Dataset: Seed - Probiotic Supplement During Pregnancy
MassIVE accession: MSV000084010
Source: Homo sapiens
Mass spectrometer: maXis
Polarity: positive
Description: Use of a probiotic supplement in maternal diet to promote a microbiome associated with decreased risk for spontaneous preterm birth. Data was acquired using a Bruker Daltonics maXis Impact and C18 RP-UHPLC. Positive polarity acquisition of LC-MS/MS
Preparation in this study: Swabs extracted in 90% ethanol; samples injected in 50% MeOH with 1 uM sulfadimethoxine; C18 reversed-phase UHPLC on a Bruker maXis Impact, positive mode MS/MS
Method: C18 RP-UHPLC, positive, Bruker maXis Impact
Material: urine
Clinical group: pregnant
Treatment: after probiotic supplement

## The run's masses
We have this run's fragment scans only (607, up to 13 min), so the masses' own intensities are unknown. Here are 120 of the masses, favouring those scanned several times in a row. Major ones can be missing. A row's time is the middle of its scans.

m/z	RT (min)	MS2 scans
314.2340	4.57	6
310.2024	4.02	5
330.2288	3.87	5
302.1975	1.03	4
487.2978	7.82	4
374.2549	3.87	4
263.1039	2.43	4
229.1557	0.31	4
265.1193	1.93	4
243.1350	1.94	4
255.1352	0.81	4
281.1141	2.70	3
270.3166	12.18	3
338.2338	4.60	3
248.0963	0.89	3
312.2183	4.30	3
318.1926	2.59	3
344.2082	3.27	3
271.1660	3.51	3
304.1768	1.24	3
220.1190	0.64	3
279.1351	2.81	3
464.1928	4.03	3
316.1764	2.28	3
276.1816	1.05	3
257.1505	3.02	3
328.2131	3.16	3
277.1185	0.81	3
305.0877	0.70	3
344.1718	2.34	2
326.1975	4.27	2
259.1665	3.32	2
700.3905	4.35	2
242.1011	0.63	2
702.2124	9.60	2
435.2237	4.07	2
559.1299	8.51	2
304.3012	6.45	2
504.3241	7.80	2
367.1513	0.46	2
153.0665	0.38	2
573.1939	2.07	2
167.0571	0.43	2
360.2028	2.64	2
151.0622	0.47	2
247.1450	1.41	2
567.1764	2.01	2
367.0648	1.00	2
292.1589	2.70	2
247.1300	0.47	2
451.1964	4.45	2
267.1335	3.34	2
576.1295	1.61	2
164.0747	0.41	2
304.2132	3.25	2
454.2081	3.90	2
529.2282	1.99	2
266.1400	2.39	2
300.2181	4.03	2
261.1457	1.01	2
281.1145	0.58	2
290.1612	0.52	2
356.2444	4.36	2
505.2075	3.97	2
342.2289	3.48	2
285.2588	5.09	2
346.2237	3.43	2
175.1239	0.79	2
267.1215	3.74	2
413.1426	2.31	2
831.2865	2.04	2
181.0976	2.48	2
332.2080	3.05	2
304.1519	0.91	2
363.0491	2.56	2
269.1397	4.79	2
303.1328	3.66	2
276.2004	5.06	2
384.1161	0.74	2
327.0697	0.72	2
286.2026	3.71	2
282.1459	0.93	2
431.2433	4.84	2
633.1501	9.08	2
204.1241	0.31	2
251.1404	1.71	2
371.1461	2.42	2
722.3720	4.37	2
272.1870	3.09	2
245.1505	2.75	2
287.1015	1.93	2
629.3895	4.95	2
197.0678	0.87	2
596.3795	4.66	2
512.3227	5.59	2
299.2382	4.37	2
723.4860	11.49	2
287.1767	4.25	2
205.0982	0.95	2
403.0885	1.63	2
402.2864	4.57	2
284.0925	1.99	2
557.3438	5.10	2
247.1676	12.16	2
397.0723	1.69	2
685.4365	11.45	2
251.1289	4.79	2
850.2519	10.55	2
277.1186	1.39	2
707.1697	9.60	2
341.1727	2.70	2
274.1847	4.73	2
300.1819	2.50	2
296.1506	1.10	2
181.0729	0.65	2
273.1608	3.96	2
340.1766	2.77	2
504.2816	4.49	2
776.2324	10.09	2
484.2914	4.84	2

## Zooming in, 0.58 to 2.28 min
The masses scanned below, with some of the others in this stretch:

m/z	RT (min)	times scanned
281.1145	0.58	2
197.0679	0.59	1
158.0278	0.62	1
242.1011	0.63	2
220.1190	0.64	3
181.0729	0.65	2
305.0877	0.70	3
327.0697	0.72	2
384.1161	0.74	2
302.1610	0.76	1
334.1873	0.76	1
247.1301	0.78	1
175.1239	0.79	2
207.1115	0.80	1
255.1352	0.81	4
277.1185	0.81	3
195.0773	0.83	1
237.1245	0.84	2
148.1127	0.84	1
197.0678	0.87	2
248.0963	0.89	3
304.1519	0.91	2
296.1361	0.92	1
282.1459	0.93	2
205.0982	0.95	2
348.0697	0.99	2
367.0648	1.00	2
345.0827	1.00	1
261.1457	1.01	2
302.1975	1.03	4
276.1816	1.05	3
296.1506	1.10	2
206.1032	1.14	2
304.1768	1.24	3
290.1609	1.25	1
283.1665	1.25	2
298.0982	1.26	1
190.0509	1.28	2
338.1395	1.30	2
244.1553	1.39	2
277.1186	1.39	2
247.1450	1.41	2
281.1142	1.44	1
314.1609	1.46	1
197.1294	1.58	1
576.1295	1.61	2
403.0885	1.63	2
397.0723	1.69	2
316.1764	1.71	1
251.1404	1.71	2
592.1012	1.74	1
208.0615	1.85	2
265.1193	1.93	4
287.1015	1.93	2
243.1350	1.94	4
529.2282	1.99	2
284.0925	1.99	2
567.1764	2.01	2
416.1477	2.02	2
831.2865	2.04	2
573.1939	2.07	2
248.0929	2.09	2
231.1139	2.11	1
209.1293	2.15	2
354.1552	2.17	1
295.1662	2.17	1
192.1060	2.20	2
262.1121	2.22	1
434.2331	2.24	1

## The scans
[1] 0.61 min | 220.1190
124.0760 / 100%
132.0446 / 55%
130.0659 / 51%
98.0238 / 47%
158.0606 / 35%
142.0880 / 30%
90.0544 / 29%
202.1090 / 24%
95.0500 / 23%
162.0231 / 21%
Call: [M+H]+ of C9H17NO5, probably pantothenic acid, CC(C)(CO)C(O)C(=O)NCCC(=O)O. Likely class: Organooxygen compounds.
Annotated peaks:
- m/z 90.0544 C3H8NO2+
- m/z 95.0500 C6H7O+
- m/z 98.0238 C4H4NO2+
- m/z 124.0760 C7H10NO+
- m/z 130.0659 C9H8N+
- m/z 132.0446 C8H6NO+
Chance of each structure for C9H17NO5 [M+H]+:
- pantothenic acid, CC(C)(CO)C(O)C(=O)NCCC(=O)O, p=80%
- 3-[(3,5-dihydroxy-3-methylpentanoyl)amino]propanoic acid, CC(O)(CCO)CC(=O)NCCC(=O)O, p=3%
- other, p=17%

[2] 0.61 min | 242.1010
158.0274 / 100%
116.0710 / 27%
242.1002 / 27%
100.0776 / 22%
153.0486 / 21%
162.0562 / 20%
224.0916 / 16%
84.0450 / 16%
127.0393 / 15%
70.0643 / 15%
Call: Comes out with scan 1, and the two masses fit one molecule, C9H17NO5, as [M+H]+ there and [M+Na]+ here. That would make the ion C9H17NNaO5+.

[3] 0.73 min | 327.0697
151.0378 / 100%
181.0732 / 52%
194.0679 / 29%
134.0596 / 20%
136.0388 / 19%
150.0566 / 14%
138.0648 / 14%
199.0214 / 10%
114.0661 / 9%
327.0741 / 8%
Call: Composition C12H16NaO9+; not identified further. A better scan would help confirm this. Much of the strong signal is not assigned to this ion.

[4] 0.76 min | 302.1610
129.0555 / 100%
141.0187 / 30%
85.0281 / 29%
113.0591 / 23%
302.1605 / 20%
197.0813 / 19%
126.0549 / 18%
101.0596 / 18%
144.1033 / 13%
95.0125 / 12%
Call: Tentatively the lipid CAR 7:2;O2 (C14H23NO6, [M+H]+).
Annotated peaks:
- m/z 85.0281 C4H5O2+
- m/z 95.0125 C5H3O2+
- m/z 101.0596 C5H9O2+
- m/z 113.0591 C6H9O2+
- m/z 126.0549 C6H8NO2+
- m/z 129.0555 C6H9O3+
- m/z 141.0187 C6H5O4+
- m/z 197.0813 C10H13O4+
- m/z 302.1605 C14H24NO6+ precursor

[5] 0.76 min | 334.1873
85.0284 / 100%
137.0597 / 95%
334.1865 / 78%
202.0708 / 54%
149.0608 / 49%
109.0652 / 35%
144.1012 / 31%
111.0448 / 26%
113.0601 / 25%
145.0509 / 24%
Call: Probably CAR 8:1;O3, C15H27NO7, as [M+H]+.
Annotated peaks:
- m/z 85.0284 C4H5O2+
- m/z 109.0652 C7H9O+
- m/z 111.0448 C6H7O2+
- m/z 113.0601 C6H9O2+
- m/z 137.0597 C8H9O2+
- m/z 145.0509 C6H9O4+
- m/z 149.0608 C9H9O2+
- m/z 202.0708 C8H12NO5+
- m/z 334.1865 C15H28NO7+ precursor

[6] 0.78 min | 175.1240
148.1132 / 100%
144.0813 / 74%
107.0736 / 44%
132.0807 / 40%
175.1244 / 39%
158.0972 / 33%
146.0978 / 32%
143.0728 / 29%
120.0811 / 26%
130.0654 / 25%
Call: Ion C11H15N2+, likely [M+H]+ of C11H14N2; structure open.
Annotated peaks:
- m/z 107.0736 C7H9N+•
- m/z 120.0811 C8H10N+
- m/z 130.0654 C9H8N+
- m/z 132.0807 C9H10N+
- m/z 143.0728 C10H9N+•
- m/z 144.0813 C10H10N+
- m/z 148.1132 C10H14N+
- m/z 158.0972 C11H12N+
- m/z 175.1244 C11H15N2+ precursor

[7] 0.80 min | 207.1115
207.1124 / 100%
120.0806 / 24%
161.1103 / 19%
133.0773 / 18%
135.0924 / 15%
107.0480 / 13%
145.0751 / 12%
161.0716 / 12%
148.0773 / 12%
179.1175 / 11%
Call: Composition C9H16N2NaO2+; not identified further. This ion alone may not settle the call.

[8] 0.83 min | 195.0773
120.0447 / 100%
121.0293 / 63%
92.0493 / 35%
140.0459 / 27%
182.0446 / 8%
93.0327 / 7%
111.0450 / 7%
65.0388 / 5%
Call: [M+H]+ of C9H10N2O3, probably 4-Aminohippuric acid, Nc1ccc(C(=O)NCC(=O)O)cc1. Likely class: Benzene and substituted derivatives.
Annotated peaks:
- m/z 65.0388 C5H5+
- m/z 92.0493 C6H6N+
- m/z 111.0450 C6H7O2+
- m/z 120.0447 C7H6NO+
- m/z 121.0293 C7H5O2+
Chance of each structure for C9H10N2O3 [M+H]+:
- 4-Aminohippuric acid, Nc1ccc(C(=O)NCC(=O)O)cc1, p=79%
- other, p=21%

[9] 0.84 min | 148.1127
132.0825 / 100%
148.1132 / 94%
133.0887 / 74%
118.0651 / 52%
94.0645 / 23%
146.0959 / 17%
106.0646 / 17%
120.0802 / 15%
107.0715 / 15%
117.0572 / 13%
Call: Composition C10H14N+; not identified further. Possibly formed in the source.
Annotated peaks:
- m/z 94.0645 C6H8N+
- m/z 106.0646 C7H8N+
- m/z 118.0651 C8H8N+
- m/z 120.0802 C8H10N+
- m/z 148.1132 C10H14N+ precursor

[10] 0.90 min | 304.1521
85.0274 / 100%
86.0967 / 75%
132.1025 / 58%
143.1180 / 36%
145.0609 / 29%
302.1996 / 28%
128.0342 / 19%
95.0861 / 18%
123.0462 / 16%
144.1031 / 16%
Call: Tentative composition C12H22N3O6+.
Annotated peaks:
- m/z 86.0967 C5H12N+
- m/z 95.0861 C7H11+
- m/z 128.0342 C5H6NO3+
- m/z 132.1025 C6H14NO2+
- m/z 143.1180 C7H15N2O+
- m/z 144.1031 C7H14NO2+
- m/z 145.0609 C5H9N2O3+

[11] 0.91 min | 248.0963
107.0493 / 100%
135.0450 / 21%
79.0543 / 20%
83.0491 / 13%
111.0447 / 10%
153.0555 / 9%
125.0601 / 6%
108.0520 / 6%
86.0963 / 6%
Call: Tentative composition C10H18NO4S+.
Annotated peaks:
- m/z 79.0543 C6H7+
- m/z 83.0491 C5H7O+
- m/z 107.0493 C7H7O+
- m/z 111.0447 C6H7O2+
- m/z 125.0601 C7H9O2+
- m/z 135.0450 C8H7O2+
- m/z 153.0555 C8H9O3+

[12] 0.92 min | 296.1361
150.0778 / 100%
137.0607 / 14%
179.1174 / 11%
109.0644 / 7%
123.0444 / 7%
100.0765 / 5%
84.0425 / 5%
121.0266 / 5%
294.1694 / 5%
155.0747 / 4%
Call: Ion C12H18N5O4+, likely [M+H]+ of C12H17N5O4; structure open.
Annotated peaks:
- m/z 100.0765 C5H10NO+
- m/z 109.0644 C7H9O+
- m/z 123.0444 C7H7O2+
- m/z 137.0607 C8H9O2+
- m/z 150.0778 C6H8N5+

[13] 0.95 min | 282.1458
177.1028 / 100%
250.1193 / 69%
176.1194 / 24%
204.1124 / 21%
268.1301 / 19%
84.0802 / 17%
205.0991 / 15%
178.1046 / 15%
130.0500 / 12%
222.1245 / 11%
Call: Ion C13H20N3O4+, likely [M+H]+ of C13H19N3O4; structure open.
Annotated peaks:
- m/z 84.0802 C5H10N+
- m/z 130.0500 C5H8NO3+
- m/z 176.1194 C10H14N3+
- m/z 177.1028 C10H13N2O+
- m/z 222.1245 C11H16N3O2+
- m/z 250.1193 C12H16N3O3+
- m/z 268.1301 C12H18N3O4+

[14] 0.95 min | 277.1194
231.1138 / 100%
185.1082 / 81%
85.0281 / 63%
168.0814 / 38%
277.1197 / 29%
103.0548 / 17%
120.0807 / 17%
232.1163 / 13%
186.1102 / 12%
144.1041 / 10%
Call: Ion C14H17N2O4+, likely [M+H]+ of C14H16N2O4; structure open. Likely class: Carboxylic acids and derivatives.
Annotated peaks:
- m/z 85.0281 C4H5O2+
- m/z 103.0548 C8H7+
- m/z 120.0807 C8H10N+
- m/z 168.0814 C12H10N+
- m/z 185.1082 C12H13N2+
- m/z 231.1138 C13H15N2O2+
- m/z 277.1197 C14H17N2O4+ precursor
Chance of each structure for C14H16N2O4 [M+H]+:
- N#CCCC(NC(Cc1ccccc1)C(=O)O)C(=O)O (in silico), p=16%
- other, p=84%

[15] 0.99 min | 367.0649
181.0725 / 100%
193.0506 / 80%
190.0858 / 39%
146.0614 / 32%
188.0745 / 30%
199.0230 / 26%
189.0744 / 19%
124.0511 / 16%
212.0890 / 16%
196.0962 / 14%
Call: Composition C14H16NaO10+; not identified further. This ion alone may not settle the call. Much of the strong signal is not assigned to this ion.

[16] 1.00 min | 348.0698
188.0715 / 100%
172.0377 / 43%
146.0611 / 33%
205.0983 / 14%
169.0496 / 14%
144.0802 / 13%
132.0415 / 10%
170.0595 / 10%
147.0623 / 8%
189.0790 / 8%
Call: Ion C14H15NNaO8+, likely [M+Na]+ of C14H15NO8; structure open. A better scan would help confirm this.
Annotated peaks:
- m/z 132.0415 C6H7NNaO+
- m/z 146.0611 C9H8NO+
- m/z 169.0496 C8H9O4+
- m/z 170.0595 C11H8NO+
- m/z 172.0377 C8H7NNaO2+
- m/z 188.0715 C11H10NO2+

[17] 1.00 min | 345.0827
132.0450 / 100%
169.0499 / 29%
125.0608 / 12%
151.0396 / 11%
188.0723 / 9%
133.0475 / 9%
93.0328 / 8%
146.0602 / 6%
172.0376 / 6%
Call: Composition C14H17O10+; not identified further. A better scan would help confirm this. Much of the strong signal is not assigned to this ion.

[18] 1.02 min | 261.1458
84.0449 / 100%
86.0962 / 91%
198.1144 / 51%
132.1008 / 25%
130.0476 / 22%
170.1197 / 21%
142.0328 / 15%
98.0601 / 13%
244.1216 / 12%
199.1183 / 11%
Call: Likely gamma-Glutamylleucine, CC(C)CC(NC(=O)CCC(N)C(=O)O)C(=O)O or a close isomer (C11H20N2O5, [M+H]+). Likely class: Carboxylic acids and derivatives. A better scan would help confirm this.
Annotated peaks:
- m/z 84.0449 C4H6NO+
- m/z 86.0962 C5H12N+
- m/z 98.0601 C5H8NO+
Chance of each structure for C11H20N2O5 [M+H]+:
- gamma-Glutamylleucine, CC(C)CC(NC(=O)CCC(N)C(=O)O)C(=O)O, p=43%
- gamma-Glu-Ile, CCC(C)C(NC(=O)CCC(N)C(=O)O)C(=O)O, p=4%
- CC(C)CC(NC(CCC(N)=O)C(=O)O)C(=O)O, p=3%
- Glu-Leu, CC(C)CC(NC(=O)C(N)CCC(=O)O)C(=O)O, p=3%
- other, p=47%

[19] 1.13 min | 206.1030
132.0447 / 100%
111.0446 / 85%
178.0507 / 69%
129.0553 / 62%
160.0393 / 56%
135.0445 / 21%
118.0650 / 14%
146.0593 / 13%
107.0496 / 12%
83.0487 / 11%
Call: Ion C8H16NO5+, likely [M+NH4]+ of C8H12O5; structure open.

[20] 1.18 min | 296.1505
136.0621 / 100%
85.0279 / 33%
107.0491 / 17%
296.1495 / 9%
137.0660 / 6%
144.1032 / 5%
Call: Composition C15H22NO5+; not identified further. A better scan would help confirm this. Much of the strong signal is not assigned to this ion.

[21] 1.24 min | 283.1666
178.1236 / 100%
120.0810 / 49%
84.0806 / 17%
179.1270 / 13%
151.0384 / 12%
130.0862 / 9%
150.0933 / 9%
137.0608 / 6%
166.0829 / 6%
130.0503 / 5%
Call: Candidate ion formulas, none certain: C14H23N2O4+, score 0.93. Top candidate: [M+H]+ of C14H22N2O4. Under C14H23N2O4+: assigned ions: 178.1236 C11H16NO+, 151.0384 C8H7O3+, 137.0608 C8H9O2+, 130.0862 C6H12NO2+, 130.0503 C5H8NO3+, 120.0810 C8H10N+, 84.0806 C5H10N+.

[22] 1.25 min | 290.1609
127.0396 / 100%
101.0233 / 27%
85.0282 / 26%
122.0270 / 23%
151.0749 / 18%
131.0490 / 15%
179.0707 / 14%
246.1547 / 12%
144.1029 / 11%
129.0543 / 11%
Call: Ion C13H24NO6+, likely [M+H]+ of C13H23NO6; structure open.
Annotated peaks:
- m/z 85.0282 C4H5O2+
- m/z 101.0233 C4H5O3+
- m/z 127.0396 C6H7O3+
- m/z 129.0543 C6H9O3+
- m/z 131.0490 C9H7O+
- m/z 144.1029 C7H14NO2+
- m/z 151.0749 C9H11O2+
- m/z 179.0707 C10H11O3+

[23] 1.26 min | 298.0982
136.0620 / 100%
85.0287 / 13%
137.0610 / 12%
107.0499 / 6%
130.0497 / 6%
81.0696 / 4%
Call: Tentatively 5'-methylthioadenosine, CSCC1OC(n2cnc3c(N)ncnc32)C(O)C1O or a related isomer (C11H15N5O3S, [M+H]+).
Annotated peaks:
- m/z 81.0696 C6H9+
- m/z 85.0287 C4H5O2+
- m/z 107.0499 C7H7O+
- m/z 130.0497 C5H8NO3+
- m/z 136.0620 C5H6N5+
- m/z 137.0610 C8H9O2+
Chance of each structure for C11H15N5O3S [M+H]+:
- 5'-methylthioadenosine, CSCC1OC(n2cnc3c(N)ncnc32)C(O)C1O, p=23%
- CCSC1OC(n2cnc3c(N)ncnc32)C(O)C1O (in silico), p=3%
- other, p=74%

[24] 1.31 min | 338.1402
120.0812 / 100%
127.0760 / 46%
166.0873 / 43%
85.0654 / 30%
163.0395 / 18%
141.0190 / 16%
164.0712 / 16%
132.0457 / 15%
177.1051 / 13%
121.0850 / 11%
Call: Low-mass fragments fit 166.0873 C9H12NO2+, 141.0190 C6H5O4+, 127.0760 C7H11O2+, 120.0812 C8H10N+, 85.0654 C5H9O+. Possible markers: 120.0812 (phenylalanine immonium).

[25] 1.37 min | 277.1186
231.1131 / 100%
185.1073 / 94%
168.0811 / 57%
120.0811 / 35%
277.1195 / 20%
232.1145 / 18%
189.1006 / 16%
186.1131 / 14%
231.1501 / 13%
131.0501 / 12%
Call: Ion C14H17N2O4+, likely [M+H]+ of C14H16N2O4; structure open. Likely class: Carboxylic acids and derivatives.
Annotated peaks:
- m/z 120.0811 C8H10N+
- m/z 131.0501 C9H7O+
- m/z 168.0811 C12H10N+
- m/z 185.1073 C12H13N2+
- m/z 231.1131 C13H15N2O2+
- m/z 277.1195 C14H17N2O4+ precursor
Chance of each structure for C14H16N2O4 [M+H]+:
- N#CCCC(NC(Cc1ccccc1)C(=O)O)C(=O)O (in silico), p=16%
- other, p=84%

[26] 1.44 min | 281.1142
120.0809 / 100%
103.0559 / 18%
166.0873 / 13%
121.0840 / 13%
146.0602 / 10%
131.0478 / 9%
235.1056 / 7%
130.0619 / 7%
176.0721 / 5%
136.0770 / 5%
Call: Ion C13H17N2O5+, likely [M+H]+ of C13H16N2O5; structure open. Likely class: Carboxylic acids and derivatives. A better scan would help confirm this.
Annotated peaks:
- m/z 120.0809 C8H10N+
- m/z 136.0770 C8H10NO+
- m/z 146.0602 C9H8NO+
- m/z 166.0873 C9H12NO2+
- m/z 176.0721 C10H10NO2+

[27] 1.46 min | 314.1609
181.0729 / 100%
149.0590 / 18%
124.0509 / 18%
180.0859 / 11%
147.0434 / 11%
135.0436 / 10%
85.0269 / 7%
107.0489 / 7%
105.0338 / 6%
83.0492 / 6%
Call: Tentative composition C15H24NO6+. A better scan would help confirm this.
Annotated peaks:
- m/z 83.0492 C5H7O+
- m/z 105.0338 C7H5O+
- m/z 107.0489 C7H7O+
- m/z 135.0436 C8H7O2+
- m/z 181.0729 C9H11NO3+•

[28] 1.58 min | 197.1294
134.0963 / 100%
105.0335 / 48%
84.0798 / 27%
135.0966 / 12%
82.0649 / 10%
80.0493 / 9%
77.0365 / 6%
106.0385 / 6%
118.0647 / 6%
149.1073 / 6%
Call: [M+H]+ of C10H16N2O2; best candidate, uncertain: alpha-Amino-1H-pyrrole-1-hexanoic acid, NC(CCCCn1cccc1)C(=O)O. Likely class: Carboxylic acids and derivatives.
Annotated peaks:
- m/z 80.0493 C5H6N+
- m/z 82.0649 C5H8N+
- m/z 105.0335 C7H5O+
- m/z 118.0647 C8H8N+
- m/z 134.0963 C9H12N+
- m/z 149.1073 C9H13N2+
Chance of each structure for C10H16N2O2 [M+H]+:
- alpha-Amino-1H-pyrrole-1-hexanoic acid, NC(CCCCn1cccc1)C(=O)O, p=57%
- 2-amino-6-(1H-pyrrol-2-yl)hexanoic acid, NC(CCCCc1ccc[nH]1)C(=O)O, p=5%
- other, p=38%

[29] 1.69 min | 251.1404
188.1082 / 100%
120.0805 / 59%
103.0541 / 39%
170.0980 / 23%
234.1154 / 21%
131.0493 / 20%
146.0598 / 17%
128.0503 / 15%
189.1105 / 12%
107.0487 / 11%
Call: Ion C13H19N2O3+, likely [M+H]+ of C13H18N2O3; structure open. Likely class: Carboxylic acids and derivatives.
Annotated peaks:
- m/z 103.0541 C8H7+
- m/z 107.0487 C7H7O+
- m/z 120.0805 C8H10N+
- m/z 128.0503 C9H6N+
- m/z 131.0493 C9H7O+
- m/z 146.0598 C9H8NO+
- m/z 188.1082 C12H14NO+
Chance of each structure:
- 2-(4-aminobutanoylamino)-3-phenylpropanoic acid, NCCCC(=O)NC(Cc1ccccc1)C(=O)O as [M+H]+ (in silico), p=22%
- 2-(but-3-enoylamino)-3-phenylpropanoic acid, C=CCC(=O)NC(Cc1ccccc1)C(=O)O as [M+NH4]+, p=5%
- other, p=73%

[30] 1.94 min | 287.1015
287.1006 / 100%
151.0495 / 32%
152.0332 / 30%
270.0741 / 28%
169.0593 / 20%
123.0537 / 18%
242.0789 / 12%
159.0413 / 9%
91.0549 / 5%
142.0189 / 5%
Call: Composition C13H16N2NaO4+; not identified further. Likely class: Carboxylic acids and derivatives. A better scan would help confirm this.
Annotated peaks:
- m/z 91.0549 C7H7+
- m/z 123.0537 C4H8N2NaO+
- m/z 152.0332 C5H7NNaO3+
- m/z 169.0593 C5H10N2NaO3+
- m/z 242.0789 C12H13NNaO3+
- m/z 270.0741 C13H13NNaO4+
- m/z 287.1006 C13H16N2NaO4+ precursor

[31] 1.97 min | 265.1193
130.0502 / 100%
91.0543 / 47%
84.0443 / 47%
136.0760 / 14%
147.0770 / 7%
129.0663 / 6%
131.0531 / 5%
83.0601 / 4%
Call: [M+H]+, C13H16N2O4, NC(=O)CCC(NC(=O)Cc1ccccc1)C(=O)O, Phenylacetylglutamine [level 2]. (Organic acids and derivatives > Carboxylic acids and derivatives).
Annotated peaks:
- m/z 83.0601 C4H7N2+
- m/z 84.0443 C4H6NO+
- m/z 91.0543 C7H7+ benzyl/tropylium
- m/z 129.0663 C5H9N2O2+
- m/z 130.0502 C5H8NO3+
- m/z 136.0760 C8H10NO+
- m/z 147.0770 C5H11N2O3+

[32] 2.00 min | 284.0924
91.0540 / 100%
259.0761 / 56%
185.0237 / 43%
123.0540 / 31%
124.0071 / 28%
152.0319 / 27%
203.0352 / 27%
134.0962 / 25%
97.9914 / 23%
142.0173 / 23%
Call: Low-mass fragments fit 91.0540 C7H7+. Possible markers: 91.0540 (benzyl or tropylium).

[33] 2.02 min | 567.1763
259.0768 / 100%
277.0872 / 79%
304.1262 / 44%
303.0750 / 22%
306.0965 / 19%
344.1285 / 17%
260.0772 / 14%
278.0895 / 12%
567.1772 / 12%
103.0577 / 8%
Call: Candidate ion formulas, none certain: C30H28N2NaO8+, score 0.13.

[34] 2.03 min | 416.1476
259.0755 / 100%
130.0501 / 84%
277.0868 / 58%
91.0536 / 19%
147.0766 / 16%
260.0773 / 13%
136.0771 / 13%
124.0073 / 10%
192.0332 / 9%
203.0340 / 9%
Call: Low-mass fragments fit 147.0766 C5H11N2O3+, 130.0501 C5H8NO3+.

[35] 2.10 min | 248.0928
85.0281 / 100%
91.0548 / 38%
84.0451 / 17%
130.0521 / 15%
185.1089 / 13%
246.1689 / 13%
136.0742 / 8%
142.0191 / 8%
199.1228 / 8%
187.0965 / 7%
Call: Tentatively N-Phenylacetylglutamic acid, O=C(O)CCC(NC(=O)Cc1ccccc1)C(=O)O or a related isomer (C13H15NO5, [M+H-H2O]+). Likely class: Carboxylic acids and derivatives. A better scan would help confirm this.
Annotated peaks:
- m/z 84.0451 C4H6NO+
- m/z 85.0281 C4H5O2+
- m/z 91.0548 C7H7+
Chance of each structure for C13H15NO5 [M+H-H2O]+:
- N-Phenylacetylglutamic acid, O=C(O)CCC(NC(=O)Cc1ccccc1)C(=O)O, p=40%
- other, p=60%

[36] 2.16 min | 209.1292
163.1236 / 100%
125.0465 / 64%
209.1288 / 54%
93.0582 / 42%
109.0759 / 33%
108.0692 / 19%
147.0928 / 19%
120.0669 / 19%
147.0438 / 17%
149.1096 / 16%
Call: Composition C11H17N2O2+; not identified further. Likely class: Carboxylic acids and derivatives.
Annotated peaks:
- m/z 93.0582 C6H7N+•
- m/z 108.0692 C6H8N2+•
- m/z 109.0759 C6H9N2+
- m/z 125.0465 C6H7NO2+•
- m/z 147.0928 C9H11N2+
- m/z 163.1236 C10H15N2+
- m/z 209.1288 C11H17N2O2+ precursor

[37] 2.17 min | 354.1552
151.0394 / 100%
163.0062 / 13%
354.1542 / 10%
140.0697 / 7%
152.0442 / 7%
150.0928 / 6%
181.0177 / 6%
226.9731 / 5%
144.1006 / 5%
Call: Tentative composition C17H24NO7+. A better scan would help confirm this.
Annotated peaks:
- m/z 151.0394 C8H7O3+
- m/z 354.1542 C17H24NO7+ precursor

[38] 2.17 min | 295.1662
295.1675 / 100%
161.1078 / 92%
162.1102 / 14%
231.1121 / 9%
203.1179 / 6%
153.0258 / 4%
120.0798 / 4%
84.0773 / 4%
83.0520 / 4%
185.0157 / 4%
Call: Likely H-Tyr-Leu-OH, CC(C)CC(NC(=O)C(N)Cc1ccc(O)cc1)C(=O)O or a close isomer (C15H22N2O4, [M+H]+). Likely class: Carboxylic acids and derivatives. A better scan would help confirm this.
Annotated peaks:
- m/z 161.1078 C10H13N2+
- m/z 203.1179 C12H15N2O+
- m/z 295.1675 C15H23N2O4+ precursor
Chance of each structure for C15H22N2O4 [M+H]+:
- H-Tyr-Leu-OH, CC(C)CC(NC(=O)C(N)Cc1ccc(O)cc1)C(=O)O, p=36%
- H-Tyr-Ile-OH, CCC(C)C(NC(=O)C(N)Cc1ccc(O)cc1)C(=O)O, p=8%
- other, p=56%

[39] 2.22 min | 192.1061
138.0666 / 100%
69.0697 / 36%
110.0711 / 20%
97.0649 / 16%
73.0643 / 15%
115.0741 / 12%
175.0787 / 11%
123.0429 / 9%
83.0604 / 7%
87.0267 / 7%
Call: Composition C8H18NO2S+; not identified further. A better scan would help confirm this.

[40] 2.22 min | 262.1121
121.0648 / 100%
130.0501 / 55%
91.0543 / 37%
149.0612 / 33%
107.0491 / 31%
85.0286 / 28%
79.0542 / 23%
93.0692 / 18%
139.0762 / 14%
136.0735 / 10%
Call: Tentative composition C11H20NO4S+. The call may need more than this one scan.
Annotated peaks:
- m/z 79.0542 C6H7+
- m/z 85.0286 C4H5O2+
- m/z 91.0543 C7H7+
- m/z 93.0692 C7H9+
- m/z 107.0491 C7H7O+
- m/z 121.0648 C8H9O+
- m/z 130.0501 C5H8NO3+
- m/z 139.0762 C8H11O2+

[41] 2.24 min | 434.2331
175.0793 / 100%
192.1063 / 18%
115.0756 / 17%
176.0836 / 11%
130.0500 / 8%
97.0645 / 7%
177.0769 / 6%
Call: Low-mass fragments fit 130.0500 C5H8NO3+, 115.0756 C6H11O2+. Candidate ion formulas, none certain: C19H36N3O6S+, score 0.08.

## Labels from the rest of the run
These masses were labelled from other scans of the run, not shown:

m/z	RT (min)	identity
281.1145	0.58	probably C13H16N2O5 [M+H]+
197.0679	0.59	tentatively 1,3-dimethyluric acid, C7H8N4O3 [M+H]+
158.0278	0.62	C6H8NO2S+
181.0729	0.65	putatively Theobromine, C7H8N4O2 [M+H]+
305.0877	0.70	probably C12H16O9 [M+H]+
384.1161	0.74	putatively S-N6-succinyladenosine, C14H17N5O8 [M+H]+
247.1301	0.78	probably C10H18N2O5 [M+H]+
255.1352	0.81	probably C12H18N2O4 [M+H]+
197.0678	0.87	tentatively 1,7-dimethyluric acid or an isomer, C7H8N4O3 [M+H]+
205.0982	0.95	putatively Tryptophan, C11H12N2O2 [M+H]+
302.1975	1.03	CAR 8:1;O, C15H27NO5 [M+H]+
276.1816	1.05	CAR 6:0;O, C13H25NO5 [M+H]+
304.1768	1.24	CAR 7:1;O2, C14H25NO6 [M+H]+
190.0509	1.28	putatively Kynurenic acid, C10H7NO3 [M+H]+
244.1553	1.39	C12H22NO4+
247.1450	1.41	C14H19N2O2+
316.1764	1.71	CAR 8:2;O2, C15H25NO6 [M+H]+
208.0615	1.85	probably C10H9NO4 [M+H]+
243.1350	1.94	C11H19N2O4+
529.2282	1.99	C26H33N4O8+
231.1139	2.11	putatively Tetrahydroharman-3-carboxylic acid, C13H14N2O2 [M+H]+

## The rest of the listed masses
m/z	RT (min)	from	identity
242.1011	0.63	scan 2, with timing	probably [M+Na]+ of the molecule that gives 220.1190 (likely pantothenic acid)
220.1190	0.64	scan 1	likely pantothenic acid, C9H17NO5 [M+H]+
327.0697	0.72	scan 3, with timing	probably [M+Na]+ of the molecule that gives 305.0877 (C12H16O9)
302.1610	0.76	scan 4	tentatively CAR 7:2;O2, C14H23NO6 [M+H]+
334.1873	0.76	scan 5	likely CAR 8:1;O3, C15H27NO7 [M+H]+
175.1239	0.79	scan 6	probably C11H14N2 [M+H]+
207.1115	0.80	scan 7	probably C9H16N2NaO2+
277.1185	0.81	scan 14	probably C14H16N2O4 [M+H]+
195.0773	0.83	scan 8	likely 4-Aminohippuric acid, C9H10N2O3 [M+H]+
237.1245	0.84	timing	probably [M+H-H2O]+ of the molecule that gives 255.1352 (C12H18N2O4)
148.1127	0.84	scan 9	probably C10H14N+
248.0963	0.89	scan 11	tentatively C10H18NO4S+
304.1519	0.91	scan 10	tentatively C12H22N3O6+
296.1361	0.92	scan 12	probably C12H17N5O4 [M+H]+
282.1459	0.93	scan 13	probably C13H19N3O4 [M+H]+
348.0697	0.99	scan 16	probably C14H15NO8 [M+Na]+
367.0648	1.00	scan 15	probably C14H16NaO10+ (the spectrum may be mixed)
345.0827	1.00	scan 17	probably C14H17O10+ (the spectrum may be mixed)
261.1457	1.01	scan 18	likely gamma-Glutamylleucine or an isomer, C11H20N2O5 [M+H]+
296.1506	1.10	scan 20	probably C15H22NO5+ (the spectrum may be mixed)
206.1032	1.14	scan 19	probably C8H12O5 [M+NH4]+
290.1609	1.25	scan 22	probably C13H23NO6 [M+H]+
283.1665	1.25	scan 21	unlabelled
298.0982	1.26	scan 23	tentatively 5'-methylthioadenosine or an isomer, C11H15N5O3S [M+H]+
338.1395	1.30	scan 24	unlabelled
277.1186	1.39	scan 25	probably C14H16N2O4 [M+H]+
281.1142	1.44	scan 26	probably C13H16N2O5 [M+H]+
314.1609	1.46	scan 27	tentatively C15H24NO6+
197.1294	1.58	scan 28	tentatively alpha-Amino-1H-pyrrole-1-hexanoic acid, C10H16N2O2 [M+H]+
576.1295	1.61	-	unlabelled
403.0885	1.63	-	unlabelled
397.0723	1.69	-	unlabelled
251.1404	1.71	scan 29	probably C13H18N2O3 [M+H]+
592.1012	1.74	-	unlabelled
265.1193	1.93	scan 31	putatively Phenylacetylglutamine, C13H16N2O4 [M+H]+
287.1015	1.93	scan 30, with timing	probably [M+Na]+ of the molecule that gives 265.1193 (putatively Phenylacetylglutamine)
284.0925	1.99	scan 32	unlabelled
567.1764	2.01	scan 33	unlabelled
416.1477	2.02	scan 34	unlabelled
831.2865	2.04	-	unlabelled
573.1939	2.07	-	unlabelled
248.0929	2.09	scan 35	tentatively N-Phenylacetylglutamic acid or an isomer, C13H15NO5 [M+H-H2O]+
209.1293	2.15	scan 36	C11H17N2O2+
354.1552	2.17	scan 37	tentatively C17H24NO7+
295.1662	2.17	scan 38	likely H-Tyr-Leu-OH or an isomer, C15H22N2O4 [M+H]+
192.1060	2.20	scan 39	probably C8H18NO2S+
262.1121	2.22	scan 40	tentatively C11H20NO4S+
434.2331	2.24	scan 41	unlabelled

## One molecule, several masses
- At 0.64 min, 2 masses probably come from one molecule, likely pantothenic acid (C9H17NO5): 220.1190 [M+H]+ and 242.1011 [M+Na]+.
- At 0.70 min, 2 masses probably come from one molecule, C12H16O9: 305.0877 [M+H]+ and 327.0697 [M+Na]+.
- At 0.81 min, 2 masses probably come from one molecule, C12H18N2O4: 255.1352 [M+H]+ and 237.1245 [M+H-H2O]+.
- At 1.93 min, 2 masses probably come from one molecule, putatively Phenylacetylglutamine (C13H16N2O4): 265.1193 [M+H]+ and 287.1015 [M+Na]+.